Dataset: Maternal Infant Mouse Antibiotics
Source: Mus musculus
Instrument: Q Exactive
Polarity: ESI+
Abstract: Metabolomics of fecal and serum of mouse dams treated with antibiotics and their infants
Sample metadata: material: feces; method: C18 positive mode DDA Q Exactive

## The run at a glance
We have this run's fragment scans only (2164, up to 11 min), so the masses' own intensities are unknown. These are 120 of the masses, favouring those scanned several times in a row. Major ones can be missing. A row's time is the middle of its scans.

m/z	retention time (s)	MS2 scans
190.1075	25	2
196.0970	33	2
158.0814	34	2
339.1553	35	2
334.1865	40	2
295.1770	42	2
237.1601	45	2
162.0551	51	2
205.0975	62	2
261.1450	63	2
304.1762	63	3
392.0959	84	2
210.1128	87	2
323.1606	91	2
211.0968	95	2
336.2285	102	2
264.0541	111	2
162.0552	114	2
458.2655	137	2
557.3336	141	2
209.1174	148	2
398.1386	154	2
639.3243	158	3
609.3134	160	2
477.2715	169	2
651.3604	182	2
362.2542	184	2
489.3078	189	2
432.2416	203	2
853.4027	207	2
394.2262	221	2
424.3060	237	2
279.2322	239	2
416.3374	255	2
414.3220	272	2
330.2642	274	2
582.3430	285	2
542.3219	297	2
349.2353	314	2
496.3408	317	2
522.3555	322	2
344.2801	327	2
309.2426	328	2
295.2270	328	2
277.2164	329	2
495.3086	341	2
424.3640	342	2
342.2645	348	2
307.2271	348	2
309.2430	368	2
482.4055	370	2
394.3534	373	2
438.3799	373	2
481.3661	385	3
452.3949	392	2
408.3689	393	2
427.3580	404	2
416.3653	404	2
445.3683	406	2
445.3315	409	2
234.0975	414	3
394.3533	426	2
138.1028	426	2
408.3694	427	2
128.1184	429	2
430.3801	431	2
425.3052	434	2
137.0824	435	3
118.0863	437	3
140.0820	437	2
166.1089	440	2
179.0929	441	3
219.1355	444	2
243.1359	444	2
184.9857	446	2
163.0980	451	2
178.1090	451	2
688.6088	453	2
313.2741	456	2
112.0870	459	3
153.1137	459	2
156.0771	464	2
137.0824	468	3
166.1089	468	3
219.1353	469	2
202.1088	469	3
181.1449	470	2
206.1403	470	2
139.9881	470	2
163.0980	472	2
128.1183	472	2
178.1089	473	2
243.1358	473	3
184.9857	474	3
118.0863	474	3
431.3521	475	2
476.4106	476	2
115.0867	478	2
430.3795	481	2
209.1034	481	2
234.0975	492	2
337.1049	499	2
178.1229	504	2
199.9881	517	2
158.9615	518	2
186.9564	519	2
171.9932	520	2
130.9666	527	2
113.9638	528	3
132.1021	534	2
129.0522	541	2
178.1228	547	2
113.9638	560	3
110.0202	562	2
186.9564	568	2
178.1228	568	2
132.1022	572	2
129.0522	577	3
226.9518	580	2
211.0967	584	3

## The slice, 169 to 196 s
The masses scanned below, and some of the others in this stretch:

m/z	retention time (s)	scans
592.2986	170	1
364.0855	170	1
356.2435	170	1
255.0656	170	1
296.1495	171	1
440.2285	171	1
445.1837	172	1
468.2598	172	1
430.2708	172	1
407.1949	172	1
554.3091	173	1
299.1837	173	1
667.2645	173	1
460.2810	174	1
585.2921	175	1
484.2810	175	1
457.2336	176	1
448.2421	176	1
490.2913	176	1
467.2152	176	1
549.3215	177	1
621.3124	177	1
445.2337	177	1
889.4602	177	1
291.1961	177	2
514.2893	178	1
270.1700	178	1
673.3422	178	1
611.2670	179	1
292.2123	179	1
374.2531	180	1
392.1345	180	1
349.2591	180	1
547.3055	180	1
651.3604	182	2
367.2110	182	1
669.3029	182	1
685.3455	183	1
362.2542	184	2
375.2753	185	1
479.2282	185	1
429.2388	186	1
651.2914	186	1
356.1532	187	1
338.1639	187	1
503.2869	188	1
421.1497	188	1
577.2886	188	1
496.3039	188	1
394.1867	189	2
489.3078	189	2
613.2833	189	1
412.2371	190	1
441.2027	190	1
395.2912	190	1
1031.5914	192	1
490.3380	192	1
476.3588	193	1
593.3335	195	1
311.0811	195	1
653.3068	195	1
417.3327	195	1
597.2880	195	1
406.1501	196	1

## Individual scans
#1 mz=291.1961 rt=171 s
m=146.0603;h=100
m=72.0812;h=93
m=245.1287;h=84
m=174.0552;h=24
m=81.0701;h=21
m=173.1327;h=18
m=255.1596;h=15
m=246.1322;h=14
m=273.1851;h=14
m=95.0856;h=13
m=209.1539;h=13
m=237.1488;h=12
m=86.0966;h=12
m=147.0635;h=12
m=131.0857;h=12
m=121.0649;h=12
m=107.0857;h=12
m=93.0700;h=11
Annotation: Mass differences fit H2O to 273.1851. By mass alone: 173.1327 C13H17+, 131.0857 C10H11+, 121.0649 C8H9O+, 107.0857 C8H11+, 95.0856 C7H11+, 93.0700 C7H9+, 86.0966 C5H12N+, 81.0701 C6H9+, 72.0812 C4H10N+.

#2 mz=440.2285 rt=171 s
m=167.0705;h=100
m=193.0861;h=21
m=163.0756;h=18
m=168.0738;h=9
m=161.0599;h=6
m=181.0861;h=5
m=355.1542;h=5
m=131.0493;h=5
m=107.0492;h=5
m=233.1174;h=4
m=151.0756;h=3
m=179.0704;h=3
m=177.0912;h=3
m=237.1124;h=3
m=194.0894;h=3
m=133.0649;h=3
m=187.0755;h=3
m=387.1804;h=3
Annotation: [M+NH4]+ of C22H30O8; best candidate, uncertain: 5,5'-Dimethoxysecoisolariciresinol, COc1cc(CC(CO)C(CO)Cc2cc(OC)c(O)c(OC)c2)cc(OC)c1O. Likely class: Dibenzylbutane lignans.
Assigned peaks:
107.0492 C7H7O+
131.0493 C9H7O+
161.0599 C10H9O2+
163.0756 C10H11O2+
167.0705 C9H11O3+
181.0861 C10H13O3+
193.0861 C11H13O3+
355.1542 C21H23O5+
Possible structures for C22H30O8 [M+NH4]+ (probability):
5,5'-Dimethoxysecoisolariciresinol, COc1cc(CC(CO)C(CO)Cc2cc(OC)c(O)c(OC)c2)cc(OC)c1O: 0.54
none of these: 0.46

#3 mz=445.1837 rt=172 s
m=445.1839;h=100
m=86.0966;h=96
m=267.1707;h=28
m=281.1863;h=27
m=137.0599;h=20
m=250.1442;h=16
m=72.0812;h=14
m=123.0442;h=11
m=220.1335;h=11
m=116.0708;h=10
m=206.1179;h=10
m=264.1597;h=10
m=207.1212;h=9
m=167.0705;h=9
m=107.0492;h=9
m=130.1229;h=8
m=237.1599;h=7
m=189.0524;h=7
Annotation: Elutes with scan 2, and the two masses fit one molecule, C22H30O8, as [M+NH4]+ there and [M+Na]+ here. Going by this scan only: By mass alone: 167.0705 C9H11O3+, 137.0599 C8H9O2+, 130.1229 C7H16NO+, 123.0442 C7H7O2+, 116.0708 C5H10NO2+, 107.0492 C7H7O+, 86.0966 C5H12N+, 72.0812 C4H10N+.

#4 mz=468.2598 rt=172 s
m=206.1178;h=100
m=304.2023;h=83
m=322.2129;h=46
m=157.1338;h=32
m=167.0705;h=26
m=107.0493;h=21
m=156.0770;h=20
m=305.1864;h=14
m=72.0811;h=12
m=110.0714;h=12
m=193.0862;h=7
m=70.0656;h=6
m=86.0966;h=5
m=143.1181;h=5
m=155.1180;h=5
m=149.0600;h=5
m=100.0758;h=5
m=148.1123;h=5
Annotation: By mass alone: 167.0705 C9H11O3+, 157.1338 C8H17N2O+, 156.0770 C6H10N3O2+, 155.1180 C8H15N2O+, 143.1181 C7H15N2O+, 110.0714 C5H8N3+, 107.0493 C7H7O+, 86.0966 C5H12N+, 72.0811 C4H10N+, 70.0656 C4H8N+.

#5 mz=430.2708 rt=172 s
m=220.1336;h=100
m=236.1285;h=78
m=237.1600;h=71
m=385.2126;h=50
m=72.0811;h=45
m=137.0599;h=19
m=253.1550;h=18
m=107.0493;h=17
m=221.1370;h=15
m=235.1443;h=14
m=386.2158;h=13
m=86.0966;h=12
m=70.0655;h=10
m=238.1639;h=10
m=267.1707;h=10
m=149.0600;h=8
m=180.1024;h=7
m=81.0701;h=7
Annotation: Mass differences fit C2H7N to 385.2126. Ranked ion formulas (unconfirmed): C24H36N3O4+, score 0.72. The first would be C24H35N3O4 as [M+H]+. Under C24H36N3O4+: assigned ions: 385.2126 C22H29N2O4+, 267.1707 C14H23N2O3+, 253.1550 C13H21N2O3+, 237.1600 C13H21N2O2+, 236.1285 C13H18NO3+, 235.1443 C13H19N2O2+, 220.1336 C13H18NO2+, 180.1024 C10H14NO2+, 149.0600 C9H9O2+, 137.0599 C8H9O2+, 107.0493 C7H7O+, 86.0966 C5H12N+, 81.0701 C6H9+, 72.0811 C4H10N+, 70.0655 C4H8N+.

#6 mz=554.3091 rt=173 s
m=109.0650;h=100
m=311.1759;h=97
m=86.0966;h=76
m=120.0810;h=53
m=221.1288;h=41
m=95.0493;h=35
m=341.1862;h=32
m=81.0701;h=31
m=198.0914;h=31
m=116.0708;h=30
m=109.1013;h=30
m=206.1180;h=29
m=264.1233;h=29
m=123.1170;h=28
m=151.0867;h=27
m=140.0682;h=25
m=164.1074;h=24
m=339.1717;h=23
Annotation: By mass alone: 164.1074 C10H14NO+, 151.0867 C8H11N2O+, 123.1170 C9H15+, 120.0810 C8H10N+, 116.0708 C5H10NO2+, 109.1013 C8H13+, 109.0650 C7H9O+, 95.0493 C6H7O+, 86.0966 C5H12N+, 81.0701 C6H9+.

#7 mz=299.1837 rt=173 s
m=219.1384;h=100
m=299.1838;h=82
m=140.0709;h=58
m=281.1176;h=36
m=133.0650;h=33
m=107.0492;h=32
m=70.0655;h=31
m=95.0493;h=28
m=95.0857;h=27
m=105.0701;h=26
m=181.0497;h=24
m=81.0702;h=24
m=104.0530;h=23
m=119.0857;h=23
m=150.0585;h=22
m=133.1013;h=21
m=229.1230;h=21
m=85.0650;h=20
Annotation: By mass alone: 133.1013 C10H13+, 119.0857 C9H11+, 107.0492 C7H7O+, 105.0701 C8H9+, 95.0857 C7H11+, 95.0493 C6H7O+, 85.0650 C5H9O+, 81.0702 C6H9+, 70.0655 C4H8N+.

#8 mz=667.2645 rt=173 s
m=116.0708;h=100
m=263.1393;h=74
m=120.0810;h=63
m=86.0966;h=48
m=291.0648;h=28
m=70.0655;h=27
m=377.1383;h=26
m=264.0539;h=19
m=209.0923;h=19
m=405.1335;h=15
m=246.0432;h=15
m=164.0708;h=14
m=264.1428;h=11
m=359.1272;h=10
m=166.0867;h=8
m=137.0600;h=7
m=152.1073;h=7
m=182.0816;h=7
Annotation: Ion formula probably C30H43N4O11S+. Likely class: Carboxylic acids and derivatives.
Assigned peaks:
70.0655 C4H8N+
86.0966 C5H12N+
116.0708 C5H10NO2+
120.0810 C8H10N+
137.0600 C8H9O2+
152.1073 C9H14NO+
164.0708 C9H10NO2+
166.0867 C9H12NO2+
182.0816 C9H12NO3+
209.0923 C10H13N2O3+
246.0432 C9H12NO5S+
263.1393 C14H19N2O3+
264.0539 C9H14NO6S+
405.1335 C16H25N2O8S+

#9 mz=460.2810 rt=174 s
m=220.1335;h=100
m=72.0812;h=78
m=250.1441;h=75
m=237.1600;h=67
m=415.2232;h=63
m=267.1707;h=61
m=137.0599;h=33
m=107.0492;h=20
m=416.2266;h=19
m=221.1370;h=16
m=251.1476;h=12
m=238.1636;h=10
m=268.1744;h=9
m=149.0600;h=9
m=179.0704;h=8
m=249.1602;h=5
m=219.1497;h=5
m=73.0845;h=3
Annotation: Ion formula probably C25H38N3O5+. This ion alone may not settle the call.
Assigned peaks:
72.0812 C4H10N+
107.0492 C7H7O+
137.0599 C8H9O2+
149.0600 C9H9O2+
179.0704 C10H11O3+
219.1497 C13H19N2O+
220.1335 C13H18NO2+
237.1600 C13H21N2O2+
249.1602 C14H21N2O2+
250.1441 C14H20NO3+
267.1707 C14H23N2O3+ loss of C11H15NO2
415.2232 C23H31N2O5+ loss of C2H7N

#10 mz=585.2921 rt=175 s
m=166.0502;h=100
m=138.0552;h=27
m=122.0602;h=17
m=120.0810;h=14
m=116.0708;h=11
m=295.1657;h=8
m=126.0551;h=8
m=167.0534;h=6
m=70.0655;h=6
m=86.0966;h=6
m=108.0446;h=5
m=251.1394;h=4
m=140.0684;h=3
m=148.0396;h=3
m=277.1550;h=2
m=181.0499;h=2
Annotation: Ion formula probably C30H41N4O8+. This ion alone may not settle the call.
Assigned peaks:
70.0655 C4H8N+
86.0966 C5H12N+
108.0446 C6H6NO+
116.0708 C5H10NO2+
120.0810 C8H10N+
122.0602 C7H8NO+
126.0551 C6H8NO2+
138.0552 C7H8NO2+
166.0502 C8H8NO3+
295.1657 C15H23N2O4+

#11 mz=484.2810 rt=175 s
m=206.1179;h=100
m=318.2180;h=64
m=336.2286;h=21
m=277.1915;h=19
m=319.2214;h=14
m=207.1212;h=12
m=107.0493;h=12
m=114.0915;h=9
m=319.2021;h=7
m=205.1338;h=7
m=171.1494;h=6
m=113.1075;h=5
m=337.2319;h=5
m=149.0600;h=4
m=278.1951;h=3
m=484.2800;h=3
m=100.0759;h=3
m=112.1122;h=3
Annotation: [M+H]+ of C27H37N3O5; best candidate, uncertain: CC(=O)NCCCCN(CCCNC(=O)CCc1ccc(O)cc1)C(=O)CCc1ccc(O)cc1. Likely class: Phenols.
Assigned peaks:
107.0493 C7H7O+
113.1075 C6H13N2+
114.0915 C6H12NO+
171.1494 C9H19N2O+
205.1338 C12H17N2O+
206.1179 C12H16NO2+
277.1915 C16H25N2O2+
318.2180 C18H28N3O2+ loss of C9H10O3
319.2021 C18H27N2O3+ loss of C9H11NO2
336.2286 C18H30N3O3+ loss of C9H8O2
484.2800 precursor
Possible structures for C27H37N3O5 [M+H]+ (probability):
CC(=O)NCCCCN(CCCNC(=O)CCc1ccc(O)cc1)C(=O)CCc1ccc(O)cc1: 0.66
none of these: 0.34

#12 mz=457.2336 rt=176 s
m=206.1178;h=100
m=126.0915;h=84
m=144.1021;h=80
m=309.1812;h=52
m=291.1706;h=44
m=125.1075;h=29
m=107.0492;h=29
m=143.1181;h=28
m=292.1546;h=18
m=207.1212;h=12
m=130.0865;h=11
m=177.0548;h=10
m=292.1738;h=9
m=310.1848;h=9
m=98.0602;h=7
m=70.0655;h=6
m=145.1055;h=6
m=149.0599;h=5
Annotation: Ion formula probably C25H33N2O6+.
Assigned peaks:
70.0655 C4H8N+
98.0602 C5H8NO+
107.0492 C7H7O+
125.1075 C7H13N2+
126.0915 C7H12NO+
130.0865 C6H12NO2+
143.1181 C7H15N2O+
144.1021 C7H14NO2+
149.0599 C9H9O2+
177.0548 C10H9O3+
206.1178 C12H16NO2+
291.1706 C16H23N2O3+ loss of C9H10O3
292.1546 C16H22NO4+ loss of C9H11NO2
309.1812 C16H25N2O4+ loss of C9H8O2
Possible structures for C25H32N2O6 [M+H]+ (probability):
O=C(O)CCCN(CCCNC(=O)CCc1ccc(O)cc1)C(=O)CCc1ccc(O)cc1 (in silico): 0.12
none of these: 0.88

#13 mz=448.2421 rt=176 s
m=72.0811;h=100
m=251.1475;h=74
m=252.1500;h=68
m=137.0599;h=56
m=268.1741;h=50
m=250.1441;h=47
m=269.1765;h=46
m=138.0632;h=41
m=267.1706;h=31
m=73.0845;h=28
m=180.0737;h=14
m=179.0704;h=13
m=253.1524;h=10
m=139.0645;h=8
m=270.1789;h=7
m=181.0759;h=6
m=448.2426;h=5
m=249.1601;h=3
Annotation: By mass alone: 137.0599 C8H9O2+, 72.0811 C4H10N+.

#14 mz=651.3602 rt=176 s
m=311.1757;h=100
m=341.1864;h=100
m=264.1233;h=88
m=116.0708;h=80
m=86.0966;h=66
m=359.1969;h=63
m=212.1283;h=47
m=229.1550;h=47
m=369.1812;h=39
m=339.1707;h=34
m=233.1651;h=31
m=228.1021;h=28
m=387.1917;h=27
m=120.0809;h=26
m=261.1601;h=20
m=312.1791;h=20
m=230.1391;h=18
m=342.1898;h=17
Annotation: Ion formula probably C32H51N4O10+.
Assigned peaks:
86.0966 C5H12N+
116.0708 C5H10NO2+
120.0809 C8H10N+
212.1283 C11H18NO3+
228.1021 C14H14NO2+
229.1550 C11H21N2O3+
230.1391 C11H20NO4+
233.1651 C14H21N2O+
261.1601 C15H21N2O2+
264.1233 C14H18NO4+
311.1757 C19H23N2O2+
339.1707 C20H23N2O3+
341.1864 C20H25N2O3+
359.1969 C20H27N2O4+
369.1812 C21H25N2O4+
387.1917 C21H27N2O5+

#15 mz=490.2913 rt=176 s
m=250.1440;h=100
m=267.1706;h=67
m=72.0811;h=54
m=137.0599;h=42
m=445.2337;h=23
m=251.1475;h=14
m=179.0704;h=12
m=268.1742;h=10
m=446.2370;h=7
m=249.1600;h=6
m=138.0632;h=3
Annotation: Ion formula probably C26H40N3O6+.
Assigned peaks:
72.0811 C4H10N+
137.0599 C8H9O2+
179.0704 C10H11O3+
249.1600 C14H21N2O2+
250.1440 C14H20NO3+
267.1706 C14H23N2O3+
445.2337 C24H33N2O6+ loss of C2H7N

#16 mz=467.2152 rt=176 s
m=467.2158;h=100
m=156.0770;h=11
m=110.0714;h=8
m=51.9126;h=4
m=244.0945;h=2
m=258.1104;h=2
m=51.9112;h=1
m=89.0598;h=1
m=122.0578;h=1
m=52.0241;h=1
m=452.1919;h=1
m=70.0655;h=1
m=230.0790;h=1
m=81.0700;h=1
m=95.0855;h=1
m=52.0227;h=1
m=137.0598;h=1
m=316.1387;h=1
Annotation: Ion formula C24H32N2NaO6+; adduct and structure open. This ion alone may not settle the call.

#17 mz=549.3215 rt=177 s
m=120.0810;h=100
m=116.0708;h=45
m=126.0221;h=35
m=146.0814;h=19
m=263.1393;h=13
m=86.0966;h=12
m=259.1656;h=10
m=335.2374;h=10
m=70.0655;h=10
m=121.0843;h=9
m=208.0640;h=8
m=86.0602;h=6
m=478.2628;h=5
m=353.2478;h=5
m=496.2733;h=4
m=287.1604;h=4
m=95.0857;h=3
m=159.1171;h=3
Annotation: Ion formula probably C26H49N2O8S+. This ion alone may not settle the call.
Assigned peaks:
70.0655 C4H8N+
86.0602 C4H8NO+
86.0966 C5H12N+
116.0708 C5H10NO2+
120.0810 C8H10N+
126.0221 C2H8NO3S+
146.0814 C6H12NO3+
208.0640 C7H14NO4S+
259.1656 C12H23N2O4+
263.1393 C14H19N2O3+
478.2628 C26H40NO5S+
496.2733 C26H42NO6S+ loss of 2 H2O + NH3

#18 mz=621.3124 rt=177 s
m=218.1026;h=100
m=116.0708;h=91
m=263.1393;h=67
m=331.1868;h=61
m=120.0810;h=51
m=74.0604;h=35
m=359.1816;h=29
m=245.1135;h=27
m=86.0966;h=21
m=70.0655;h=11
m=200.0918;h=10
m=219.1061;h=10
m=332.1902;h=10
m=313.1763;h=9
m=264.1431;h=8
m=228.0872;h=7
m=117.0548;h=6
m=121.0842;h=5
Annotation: Ion C30H45N4O10+, likely [M+H]+ of C30H44N4O10; structure open.
Assigned peaks:
70.0655 C4H8N+
74.0604 C3H8NO+
86.0966 C5H12N+
116.0708 C5H10NO2+
117.0548 C5H9O3+
120.0810 C8H10N+
200.0918 C9H14NO4+
218.1026 C9H16NO5+
228.0872 C10H14NO5+
245.1135 C10H17N2O5+
263.1393 C14H19N2O3+
313.1763 C15H25N2O5+
331.1868 C15H27N2O6+
359.1816 C16H27N2O7+

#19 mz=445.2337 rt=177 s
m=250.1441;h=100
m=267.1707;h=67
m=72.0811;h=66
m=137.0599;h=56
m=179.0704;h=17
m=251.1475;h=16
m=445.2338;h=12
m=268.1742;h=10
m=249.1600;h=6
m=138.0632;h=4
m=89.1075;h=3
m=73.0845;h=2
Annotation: [M+H]+ of C24H32N2O6; best candidate, uncertain: JBIR-94, COc1cc(CCC(=O)NCCCCNC(=O)CCc2ccc(O)c(OC)c2)ccc1O. Likely class: Phenols.
Assigned peaks:
72.0811 C4H10N+
137.0599 C8H9O2+
179.0704 C10H11O3+
249.1600 C14H21N2O2+ loss of C10H12O4
250.1441 C14H20NO3+ loss of C10H13NO3
267.1707 C14H23N2O3+ loss of C10H10O3
445.2338 precursor
Possible structures for C24H32N2O6 [M+H]+ (probability):
JBIR-94, COc1cc(CCC(=O)NCCCCNC(=O)CCc2ccc(O)c(OC)c2)ccc1O: 0.70
none of these: 0.30

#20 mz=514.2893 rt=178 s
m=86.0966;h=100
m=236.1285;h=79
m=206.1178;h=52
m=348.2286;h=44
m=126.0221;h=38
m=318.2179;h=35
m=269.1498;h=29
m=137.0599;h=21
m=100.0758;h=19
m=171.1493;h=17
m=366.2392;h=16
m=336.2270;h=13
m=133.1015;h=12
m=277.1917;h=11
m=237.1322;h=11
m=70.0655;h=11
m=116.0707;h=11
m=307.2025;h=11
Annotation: By mass alone: 171.1493 C9H19N2O+, 137.0599 C8H9O2+, 133.1015 C10H13+, 116.0707 C5H10NO2+, 100.0758 C5H10NO+, 86.0966 C5H12N+, 70.0655 C4H8N+.

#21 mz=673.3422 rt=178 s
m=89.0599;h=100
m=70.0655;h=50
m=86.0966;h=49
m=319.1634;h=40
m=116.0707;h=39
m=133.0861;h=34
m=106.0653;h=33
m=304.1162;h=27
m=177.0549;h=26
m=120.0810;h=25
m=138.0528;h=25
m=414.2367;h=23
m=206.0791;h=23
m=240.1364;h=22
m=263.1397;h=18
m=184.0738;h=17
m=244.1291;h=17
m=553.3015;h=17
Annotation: Ion formula probably C32H50N4NaO10+.
Assigned peaks:
70.0655 C4H8N+
86.0966 C5H12N+
89.0599 C4H9O2+
106.0653 C7H8N+
116.0707 C5H10NO2+
120.0810 C8H10N+
133.0861 C6H13O3+
138.0528 C5H9NNaO2+
177.0549 C10H9O3+
206.0791 C9H13NNaO3+
240.1364 C14H19NNaO+
244.1291 C10H18N3O4+
263.1397 C14H19N2O3+
304.1162 C14H19NNaO5+
319.1634 C15H24N2NaO4+
414.2367 C21H33N3NaO4+

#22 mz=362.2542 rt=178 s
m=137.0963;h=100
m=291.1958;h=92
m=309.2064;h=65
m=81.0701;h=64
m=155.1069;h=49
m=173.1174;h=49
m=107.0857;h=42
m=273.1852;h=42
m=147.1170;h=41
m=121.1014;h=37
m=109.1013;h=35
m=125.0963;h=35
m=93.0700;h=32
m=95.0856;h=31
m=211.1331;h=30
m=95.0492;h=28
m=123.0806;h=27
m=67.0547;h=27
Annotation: Ion C18H36NO6+, likely [M+NH4]+ of C18H32O6; structure open.
Assigned peaks:
67.0547 C5H7+
81.0701 C6H9+
93.0700 C7H9+
95.0492 C6H7O+
95.0856 C7H11+
107.0857 C8H11+
109.1013 C8H13+
123.0806 C8H11O+
125.0963 C8H13O+
137.0963 C9H13O+
147.1170 C11H15+
155.1069 C9H15O2+
173.1174 C9H17O3+ loss of C9H19NO3
273.1852 C18H25O2+
291.1958 C18H27O3+
309.2064 C18H29O4+ loss of 2 H2O + NH3
Possible structures for C18H32O6 [M+NH4]+ (probability):
delta14-10-PhytoF, CCC(O)C=CC1OC(C(O)CCCCCCCC(=O)O)CC1O: 0.13
delta14-9-PhytoF, CCC(O)C=CC(O)C1CC(O)C(CCCCCCCC(=O)O)O1: 0.09
delta10-13-PhytoF, CCC1OC(C(O)C=CC(O)CCCCCCCC(=O)O)CC1O: 0.04
FA 18:2+4O, CCC(O)C1CC(O)C(C=CC(O)CCCCCCCC(=O)O)O1: 0.04
none of these: 0.70

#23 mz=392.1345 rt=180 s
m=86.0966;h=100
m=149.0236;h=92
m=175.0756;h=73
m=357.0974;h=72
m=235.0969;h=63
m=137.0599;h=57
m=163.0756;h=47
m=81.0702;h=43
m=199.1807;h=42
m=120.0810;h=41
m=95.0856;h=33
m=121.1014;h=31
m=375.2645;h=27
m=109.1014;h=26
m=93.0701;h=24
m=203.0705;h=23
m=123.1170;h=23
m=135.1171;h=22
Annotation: Ion formula probably C19H22NO8+.
Assigned peaks:
81.0702 C6H9+
93.0701 C7H9+
95.0856 C7H11+
109.1014 C8H13+
123.1170 C9H15+
135.1171 C10H15+
137.0599 C8H9O2+
149.0236 C8H5O3+
163.0756 C10H11O2+
175.0756 C11H11O2+
203.0705 C12H11O3+ loss of C7H11NO5
235.0969 C13H15O4+ loss of C6H7NO4
357.0974 C19H17O7+ loss of H2O + NH3

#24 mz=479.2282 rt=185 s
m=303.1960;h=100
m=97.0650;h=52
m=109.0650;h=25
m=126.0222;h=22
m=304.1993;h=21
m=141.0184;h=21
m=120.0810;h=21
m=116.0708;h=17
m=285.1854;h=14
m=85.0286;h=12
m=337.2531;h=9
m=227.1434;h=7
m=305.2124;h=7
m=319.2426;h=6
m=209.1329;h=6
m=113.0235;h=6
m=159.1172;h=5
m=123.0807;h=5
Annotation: Mass differences fit C6H8O6 to 303.1960. By mass alone: 159.1172 C12H15+, 141.0184 C6H5O4+, 120.0810 C8H10N+, 116.0708 C5H10NO2+, 113.0235 C5H5O3+, 109.0650 C7H9O+, 97.0650 C6H9O+, 85.0286 C4H5O2+.

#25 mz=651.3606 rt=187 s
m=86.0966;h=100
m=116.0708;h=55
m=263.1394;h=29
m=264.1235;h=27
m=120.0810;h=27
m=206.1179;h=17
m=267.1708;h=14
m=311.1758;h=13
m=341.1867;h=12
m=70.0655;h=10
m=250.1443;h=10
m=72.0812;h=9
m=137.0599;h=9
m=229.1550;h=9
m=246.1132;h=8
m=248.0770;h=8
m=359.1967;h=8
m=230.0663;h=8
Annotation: Ion C32H51N4O10+, likely [M+H]+ of C32H50N4O10; structure open. A better scan would help confirm this.
Assigned peaks:
70.0655 C4H8N+
72.0812 C4H10N+
86.0966 C5H12N+
116.0708 C5H10NO2+
120.0810 C8H10N+
137.0599 C8H9O2+
206.1179 C12H16NO2+
229.1550 C11H21N2O3+
230.0663 C9H12NO6+
246.1132 C14H16NO3+
248.0770 C9H14NO7+
250.1443 C14H20NO3+
263.1394 C14H19N2O3+
264.1235 C14H18NO4+
267.1708 C14H23N2O3+
311.1758 C19H23N2O2+
341.1867 C20H25N2O3+
359.1967 C20H27N2O4+

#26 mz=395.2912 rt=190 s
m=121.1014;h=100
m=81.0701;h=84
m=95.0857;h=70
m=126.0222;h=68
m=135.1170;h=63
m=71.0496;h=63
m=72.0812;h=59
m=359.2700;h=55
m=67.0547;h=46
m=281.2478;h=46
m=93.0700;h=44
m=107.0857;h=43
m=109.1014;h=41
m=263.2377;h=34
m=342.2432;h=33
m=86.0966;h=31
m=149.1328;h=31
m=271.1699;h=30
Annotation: Ion formula probably C22H39N2O4+. A better scan would help confirm this.
Assigned peaks:
67.0547 C5H7+
71.0496 C4H7O+
72.0812 C4H10N+
81.0701 C6H9+
86.0966 C5H12N+
93.0700 C7H9+
95.0857 C7H11+
107.0857 C8H11+
109.1014 C8H13+
135.1170 C10H15+
149.1328 C11H17+
263.2377 C18H31O+ loss of C4H8N2O3
281.2478 C18H33O2+ loss of C4H6N2O2
342.2432 C22H32NO2+ loss of 2 H2O + NH3
359.2700 C22H35N2O2+ loss of 2 H2O

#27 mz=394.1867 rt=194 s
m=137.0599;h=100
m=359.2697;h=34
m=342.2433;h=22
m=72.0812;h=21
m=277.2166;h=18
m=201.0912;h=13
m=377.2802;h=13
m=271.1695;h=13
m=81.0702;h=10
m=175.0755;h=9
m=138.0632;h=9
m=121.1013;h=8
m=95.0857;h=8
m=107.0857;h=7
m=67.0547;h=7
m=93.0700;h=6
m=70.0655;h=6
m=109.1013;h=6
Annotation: Ion formula probably C20H28NO7+.
Assigned peaks:
67.0547 C5H7+
81.0702 C6H9+
93.0700 C7H9+
95.0857 C7H11+
107.0857 C8H11+
109.1013 C8H13+
137.0599 C8H9O2+
175.0755 C11H11O2+
201.0912 C13H13O2+ loss of C7H15NO5
271.1695 C18H23O2+ loss of C2H5NO5

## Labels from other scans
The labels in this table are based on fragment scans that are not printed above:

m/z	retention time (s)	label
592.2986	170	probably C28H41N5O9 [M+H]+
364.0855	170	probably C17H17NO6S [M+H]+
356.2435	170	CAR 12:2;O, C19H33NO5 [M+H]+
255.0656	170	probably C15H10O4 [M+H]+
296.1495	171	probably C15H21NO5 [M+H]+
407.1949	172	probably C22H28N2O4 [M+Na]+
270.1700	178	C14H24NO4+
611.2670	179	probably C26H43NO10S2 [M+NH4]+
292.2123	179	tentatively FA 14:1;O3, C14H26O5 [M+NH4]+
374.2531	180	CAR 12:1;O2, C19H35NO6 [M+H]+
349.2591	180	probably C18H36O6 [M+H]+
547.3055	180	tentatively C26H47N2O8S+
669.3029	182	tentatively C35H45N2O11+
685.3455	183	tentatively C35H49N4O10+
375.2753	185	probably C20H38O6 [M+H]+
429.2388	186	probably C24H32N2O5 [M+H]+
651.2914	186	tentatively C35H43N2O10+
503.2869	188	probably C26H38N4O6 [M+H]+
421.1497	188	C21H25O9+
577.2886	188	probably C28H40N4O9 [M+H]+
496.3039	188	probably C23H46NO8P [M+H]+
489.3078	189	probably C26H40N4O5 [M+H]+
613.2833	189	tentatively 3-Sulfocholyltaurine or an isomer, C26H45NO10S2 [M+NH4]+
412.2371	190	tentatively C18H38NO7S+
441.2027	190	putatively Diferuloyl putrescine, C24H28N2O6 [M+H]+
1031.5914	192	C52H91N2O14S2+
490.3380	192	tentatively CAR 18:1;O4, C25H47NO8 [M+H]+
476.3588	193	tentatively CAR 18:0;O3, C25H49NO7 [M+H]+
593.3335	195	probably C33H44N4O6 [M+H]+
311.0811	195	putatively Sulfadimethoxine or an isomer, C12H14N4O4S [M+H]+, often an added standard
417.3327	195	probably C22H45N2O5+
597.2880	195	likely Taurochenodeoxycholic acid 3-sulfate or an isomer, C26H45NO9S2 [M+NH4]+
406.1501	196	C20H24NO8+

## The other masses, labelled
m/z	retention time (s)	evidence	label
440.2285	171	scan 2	tentatively 5,5'-Dimethoxysecoisolariciresinol, C22H30O8 [M+NH4]+
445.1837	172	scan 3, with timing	probably [M+Na]+ of the molecule that gives 440.2285 (tentatively 5,5'-Dimethoxysecoisolariciresinol)
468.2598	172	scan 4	unassigned
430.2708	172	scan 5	unassigned
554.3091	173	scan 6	unassigned
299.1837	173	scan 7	unassigned
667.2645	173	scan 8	tentatively C30H43N4O11S+
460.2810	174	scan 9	tentatively C25H38N3O5+
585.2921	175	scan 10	tentatively C30H41N4O8+
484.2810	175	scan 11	tentatively CC(=O)NCCCCN(CCCNC(=O)CCc1ccc(O)cc1)C(=O)CCc1ccc(O)cc1, C27H37N3O5 [M+H]+
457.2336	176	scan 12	tentatively C25H33N2O6+
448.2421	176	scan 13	unassigned
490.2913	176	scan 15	tentatively C26H40N3O6+
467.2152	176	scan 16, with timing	probably [M+Na]+ of the molecule that gives 445.2337 (tentatively JBIR-94)
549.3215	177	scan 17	tentatively C26H49N2O8S+
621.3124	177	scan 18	probably C30H44N4O10 [M+H]+
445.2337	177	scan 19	tentatively JBIR-94, C24H32N2O6 [M+H]+
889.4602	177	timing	probably [2M+H]+ of the molecule that gives 445.2337 (tentatively JBIR-94)
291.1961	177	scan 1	unassigned
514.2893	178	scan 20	unassigned
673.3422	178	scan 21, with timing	probably [M+Na]+ of the molecule that gives 651.3604 (C32H50N4O10)
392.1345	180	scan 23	tentatively C19H22NO8+
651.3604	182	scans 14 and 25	probably C32H50N4O10 [M+H]+
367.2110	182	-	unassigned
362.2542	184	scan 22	probably C18H32O6 [M+NH4]+
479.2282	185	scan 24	unassigned
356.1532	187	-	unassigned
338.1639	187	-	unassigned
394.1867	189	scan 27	tentatively C20H28NO7+
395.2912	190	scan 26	tentatively C22H39N2O4+
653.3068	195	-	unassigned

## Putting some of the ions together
- At 171 s, 2 masses probably come from one molecule, tentatively 5,5'-Dimethoxysecoisolariciresinol (C22H30O8): 440.2285 [M+NH4]+ and 445.1837 [M+Na]+.
- At 177 s, 3 masses probably come from one molecule, tentatively JBIR-94 (C24H32N2O6): 445.2337 [M+H]+, 467.2152 [M+Na]+ and 889.4602 [2M+H]+.
- At 182 s, 2 masses probably come from one molecule, C32H50N4O10: 651.3604 [M+H]+ and 673.3422 [M+Na]+.